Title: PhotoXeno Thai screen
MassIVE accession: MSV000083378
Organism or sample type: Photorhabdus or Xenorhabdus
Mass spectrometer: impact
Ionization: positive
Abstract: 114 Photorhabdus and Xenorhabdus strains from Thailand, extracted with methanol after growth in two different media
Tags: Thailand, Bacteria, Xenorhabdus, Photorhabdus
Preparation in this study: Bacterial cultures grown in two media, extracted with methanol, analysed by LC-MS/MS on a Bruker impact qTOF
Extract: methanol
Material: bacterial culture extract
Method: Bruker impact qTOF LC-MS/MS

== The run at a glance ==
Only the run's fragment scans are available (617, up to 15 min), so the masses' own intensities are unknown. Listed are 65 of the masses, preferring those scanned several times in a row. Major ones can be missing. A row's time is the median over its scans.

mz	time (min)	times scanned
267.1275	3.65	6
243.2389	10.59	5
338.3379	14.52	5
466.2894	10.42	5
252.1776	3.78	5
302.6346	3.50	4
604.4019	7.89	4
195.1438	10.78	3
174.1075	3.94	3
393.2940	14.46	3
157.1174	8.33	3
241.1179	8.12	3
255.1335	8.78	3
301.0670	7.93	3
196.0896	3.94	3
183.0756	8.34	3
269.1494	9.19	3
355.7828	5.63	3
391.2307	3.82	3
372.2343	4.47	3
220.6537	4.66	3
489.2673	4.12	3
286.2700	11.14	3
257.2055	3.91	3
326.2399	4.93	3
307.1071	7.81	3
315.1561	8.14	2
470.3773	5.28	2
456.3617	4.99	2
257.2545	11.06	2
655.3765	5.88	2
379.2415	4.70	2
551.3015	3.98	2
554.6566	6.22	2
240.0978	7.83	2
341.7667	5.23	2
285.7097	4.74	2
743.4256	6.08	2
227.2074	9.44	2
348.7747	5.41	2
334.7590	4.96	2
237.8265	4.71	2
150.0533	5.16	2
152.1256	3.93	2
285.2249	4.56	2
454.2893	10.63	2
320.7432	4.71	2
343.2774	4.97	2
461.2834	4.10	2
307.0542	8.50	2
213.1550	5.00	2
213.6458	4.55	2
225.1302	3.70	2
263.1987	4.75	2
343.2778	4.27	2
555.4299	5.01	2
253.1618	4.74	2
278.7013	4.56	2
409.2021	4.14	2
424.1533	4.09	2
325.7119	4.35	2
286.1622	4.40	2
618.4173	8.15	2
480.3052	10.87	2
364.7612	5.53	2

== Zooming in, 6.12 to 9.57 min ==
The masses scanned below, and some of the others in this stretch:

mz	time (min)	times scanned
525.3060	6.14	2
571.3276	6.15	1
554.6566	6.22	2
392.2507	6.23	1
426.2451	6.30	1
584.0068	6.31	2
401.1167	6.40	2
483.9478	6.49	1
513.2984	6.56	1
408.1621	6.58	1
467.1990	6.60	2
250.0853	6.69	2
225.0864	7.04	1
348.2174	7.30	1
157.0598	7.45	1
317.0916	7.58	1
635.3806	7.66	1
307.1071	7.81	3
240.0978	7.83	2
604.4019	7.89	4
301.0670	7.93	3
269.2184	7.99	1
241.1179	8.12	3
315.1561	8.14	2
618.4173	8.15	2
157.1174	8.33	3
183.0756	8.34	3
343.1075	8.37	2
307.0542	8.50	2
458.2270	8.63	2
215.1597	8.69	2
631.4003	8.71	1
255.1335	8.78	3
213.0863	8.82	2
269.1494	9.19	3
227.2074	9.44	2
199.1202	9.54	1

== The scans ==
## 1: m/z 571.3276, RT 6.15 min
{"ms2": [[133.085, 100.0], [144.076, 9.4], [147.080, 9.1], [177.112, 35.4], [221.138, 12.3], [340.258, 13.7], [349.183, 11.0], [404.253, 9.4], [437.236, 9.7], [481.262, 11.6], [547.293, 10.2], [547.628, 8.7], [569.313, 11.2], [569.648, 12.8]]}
Ranked ion formulas (unconfirmed): C26H51O13+, score 0.23.

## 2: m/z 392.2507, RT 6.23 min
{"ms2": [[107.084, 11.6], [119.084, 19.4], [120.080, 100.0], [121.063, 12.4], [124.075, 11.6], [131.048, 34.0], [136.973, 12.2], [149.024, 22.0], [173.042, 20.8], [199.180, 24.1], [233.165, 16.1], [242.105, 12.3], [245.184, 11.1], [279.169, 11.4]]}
Ion C21H34N3O4+, likely [M+H]+ of C21H33N3O4; structure open. (p = 0.76).
Possible structures for C21H33N3O4 [M+H]+ (probability):
Phe-Leu-Leu, CC(C)CC(NC(=O)C(CC(C)C)NC(=O)C(N)Cc1ccccc1)C(=O)O (0.19)
Leu-Leu-Phe, CC(C)CC(N)C(=O)NC(CC(C)C)C(=O)NC(Cc1ccccc1)C(=O)O (0.12)
Leu-Phe-Leu, CC(C)CC(N)C(=O)NC(Cc1ccccc1)C(=O)NC(CC(C)C)C(=O)O (0.08)
Phe-Leu-Ile, CCC(C)C(NC(=O)C(CC(C)C)NC(=O)C(N)Cc1ccccc1)C(=O)O (0.05)
Phe-Ile-Ile, CCC(C)C(NC(=O)C(NC(=O)C(N)Cc1ccccc1)C(C)CC)C(=O)O (0.04)
none of these (0.52)
Peak assignments:
m/z 107.084 C8H11+
m/z 119.084 C9H11+
m/z 120.080 C8H10N+
m/z 124.075 C7H10NO+
m/z 131.048 C9H7O+
m/z 149.024 C8H5O3+
m/z 199.180 C11H23N2O+
m/z 233.165 C14H21N2O+
m/z 245.184 C12H25N2O3+
m/z 279.169 C15H23N2O3+

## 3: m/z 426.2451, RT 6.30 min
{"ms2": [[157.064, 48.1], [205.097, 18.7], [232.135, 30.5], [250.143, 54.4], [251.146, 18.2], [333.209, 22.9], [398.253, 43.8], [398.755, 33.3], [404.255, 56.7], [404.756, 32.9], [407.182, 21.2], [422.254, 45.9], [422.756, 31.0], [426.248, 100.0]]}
Losses from the precursor: CO to 398.253.

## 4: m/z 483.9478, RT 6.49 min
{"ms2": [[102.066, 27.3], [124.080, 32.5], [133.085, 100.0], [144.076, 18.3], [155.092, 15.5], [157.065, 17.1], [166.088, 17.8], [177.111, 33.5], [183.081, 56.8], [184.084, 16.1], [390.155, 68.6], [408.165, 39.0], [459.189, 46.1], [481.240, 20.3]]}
Unknown.

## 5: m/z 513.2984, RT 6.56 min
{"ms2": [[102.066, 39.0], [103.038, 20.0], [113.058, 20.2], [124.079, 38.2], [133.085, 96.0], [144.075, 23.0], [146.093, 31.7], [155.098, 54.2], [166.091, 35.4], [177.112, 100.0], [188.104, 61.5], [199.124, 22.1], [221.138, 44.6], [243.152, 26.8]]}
Ion formula probably C26H42N4NaO5+. This ion alone may not settle the call. (p = 0.55).
Peak assignments:
m/z 102.066 C3H8N3O+
m/z 103.038 C4H7O3+

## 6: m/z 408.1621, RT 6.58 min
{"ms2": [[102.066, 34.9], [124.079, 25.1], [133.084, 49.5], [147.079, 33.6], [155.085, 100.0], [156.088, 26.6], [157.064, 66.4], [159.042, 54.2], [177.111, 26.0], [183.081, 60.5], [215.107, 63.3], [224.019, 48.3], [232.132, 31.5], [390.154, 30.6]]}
Ion formula probably C20H26NO8+. (p = 0.63).
Peak assignments:
m/z 147.079 C10H11O+
m/z 155.085 C12H11+
m/z 157.064 C11H9O+
m/z 159.042 C10H7O2+
m/z 183.081 C13H11O+
m/z 215.107 C14H15O2+
m/z 224.019 C9H6NO6+
m/z 232.132 C14H18NO2+
m/z 390.154 C20H24NO7+

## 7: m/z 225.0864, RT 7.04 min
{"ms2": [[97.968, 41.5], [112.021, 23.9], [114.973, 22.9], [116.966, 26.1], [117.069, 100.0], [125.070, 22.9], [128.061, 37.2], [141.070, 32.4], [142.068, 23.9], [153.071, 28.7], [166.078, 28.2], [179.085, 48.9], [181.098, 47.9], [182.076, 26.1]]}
Losses from the precursor: CO2 to 181.098.

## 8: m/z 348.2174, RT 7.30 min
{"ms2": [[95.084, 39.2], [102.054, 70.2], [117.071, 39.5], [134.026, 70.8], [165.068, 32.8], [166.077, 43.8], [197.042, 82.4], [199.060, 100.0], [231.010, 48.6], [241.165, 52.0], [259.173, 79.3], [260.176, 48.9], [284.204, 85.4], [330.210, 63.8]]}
Ion C17H34NO4S+, likely [M+H]+ of C17H33NO4S; structure open. (p = 0.86). Class: Carboxylic acids and derivatives. A better scan would help confirm this.
Possible structures for C17H33NO4S [M+H]+ (probability):
NC(CCSCCCCCCCCCCCCC(=O)O)C(=O)O (in silico) (0.16)
none of these (0.84)
Peak assignments:
m/z 95.084 C7H11+
m/z 102.054 C4H8NO2+
m/z 134.026 C4H8NO2S+
m/z 259.173 C14H27O2S+
m/z 284.204 C16H30NOS+
m/z 330.210 C17H32NO3S+

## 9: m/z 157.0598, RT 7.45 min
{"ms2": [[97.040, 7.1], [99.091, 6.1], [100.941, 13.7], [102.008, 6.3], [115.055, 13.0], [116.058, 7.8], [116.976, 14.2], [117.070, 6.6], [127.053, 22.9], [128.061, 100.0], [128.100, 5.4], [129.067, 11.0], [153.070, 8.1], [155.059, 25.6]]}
Low-mass fragments fit 97.040 C4H5N2O+.

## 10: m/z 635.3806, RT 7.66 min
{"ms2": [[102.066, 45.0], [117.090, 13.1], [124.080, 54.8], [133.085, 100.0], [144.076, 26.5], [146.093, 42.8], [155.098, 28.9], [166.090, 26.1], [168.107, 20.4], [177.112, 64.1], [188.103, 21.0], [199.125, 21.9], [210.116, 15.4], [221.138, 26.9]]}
[M+H]+ of C28H58O15; probably HO-PEG14-OH, OCCOCCOCCOCCOCCOCCOCCOCCOCCOCCOCCOCCOCCOCCO or a near isomer. (p = 0.88). Class: Organooxygen compounds.
Possible structures for C28H58O15 [M+H]+ (probability):
HO-PEG14-OH, OCCOCCOCCOCCOCCOCCOCCOCCOCCOCCOCCOCCOCCOCCO (0.48)
none of these (0.52)
Peak assignments:
m/z 117.090 C6H13O2+

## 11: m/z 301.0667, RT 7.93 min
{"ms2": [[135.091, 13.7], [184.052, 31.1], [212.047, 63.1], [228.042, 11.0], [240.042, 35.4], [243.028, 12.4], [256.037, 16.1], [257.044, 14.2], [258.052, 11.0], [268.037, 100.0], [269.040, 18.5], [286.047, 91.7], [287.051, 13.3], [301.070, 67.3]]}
Ranked ion formulas (unconfirmed): C16H13O6+, score 0.44.

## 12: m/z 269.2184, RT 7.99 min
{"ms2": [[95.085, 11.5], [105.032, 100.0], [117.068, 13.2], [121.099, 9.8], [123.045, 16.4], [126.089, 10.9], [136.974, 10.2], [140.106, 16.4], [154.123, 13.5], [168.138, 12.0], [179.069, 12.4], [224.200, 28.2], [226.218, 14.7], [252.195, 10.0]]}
Ranked ion formulas (unconfirmed): C15H29N2O2+, score 0.79. Assuming C15H29N2O2+: assigned product ions: 252.195 C15H26NO2+, 226.218 C14H28NO+, 224.200 C14H26NO+, 168.138 C10H18NO+, 154.123 C9H16NO+, 140.106 C8H14NO+, 126.089 C7H12NO+, 123.045 C7H7O2+, 121.099 C9H13+, 117.068 C9H9+, 105.032 C7H5O+, 95.085 C7H11+.

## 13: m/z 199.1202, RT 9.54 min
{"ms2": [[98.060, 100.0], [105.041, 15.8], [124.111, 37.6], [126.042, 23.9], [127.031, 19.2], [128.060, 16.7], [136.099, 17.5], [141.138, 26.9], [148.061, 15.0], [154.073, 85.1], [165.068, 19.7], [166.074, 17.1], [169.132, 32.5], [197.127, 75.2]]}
Not annotated.

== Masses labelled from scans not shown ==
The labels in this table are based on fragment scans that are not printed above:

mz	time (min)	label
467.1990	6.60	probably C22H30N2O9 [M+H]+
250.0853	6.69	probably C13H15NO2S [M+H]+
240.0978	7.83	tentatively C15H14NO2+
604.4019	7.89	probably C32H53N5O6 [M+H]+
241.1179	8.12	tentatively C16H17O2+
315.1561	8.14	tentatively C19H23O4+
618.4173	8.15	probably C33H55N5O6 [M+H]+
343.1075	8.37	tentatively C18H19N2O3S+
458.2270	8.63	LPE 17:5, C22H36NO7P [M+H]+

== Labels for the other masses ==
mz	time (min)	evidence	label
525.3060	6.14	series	probably a PEG-type polymer or detergent, one of a series with steps of C2H4O
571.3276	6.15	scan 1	unassigned
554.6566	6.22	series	probably a PEG-type polymer or detergent, one of a series with steps of C2H4O
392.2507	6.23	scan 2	probably C21H33N3O4 [M+H]+
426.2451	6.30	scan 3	unassigned
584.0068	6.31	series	probably a PEG-type polymer or detergent, one of a series with steps of C2H4O
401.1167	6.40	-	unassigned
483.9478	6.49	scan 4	unassigned
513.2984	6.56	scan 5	tentatively C26H42N4NaO5+
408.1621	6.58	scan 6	tentatively C20H26NO8+
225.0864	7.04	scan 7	unassigned
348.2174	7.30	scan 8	probably C17H33NO4S [M+H]+
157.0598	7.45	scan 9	unassigned
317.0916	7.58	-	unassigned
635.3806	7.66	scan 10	likely HO-PEG14-OH or an isomer, C28H58O15 [M+H]+, usually a lab contaminant
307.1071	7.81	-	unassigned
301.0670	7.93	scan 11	unassigned
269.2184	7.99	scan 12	unassigned
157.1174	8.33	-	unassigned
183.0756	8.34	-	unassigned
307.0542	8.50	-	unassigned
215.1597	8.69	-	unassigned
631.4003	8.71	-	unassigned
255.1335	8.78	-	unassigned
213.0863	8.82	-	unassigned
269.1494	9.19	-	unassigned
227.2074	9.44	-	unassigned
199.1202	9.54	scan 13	unassigned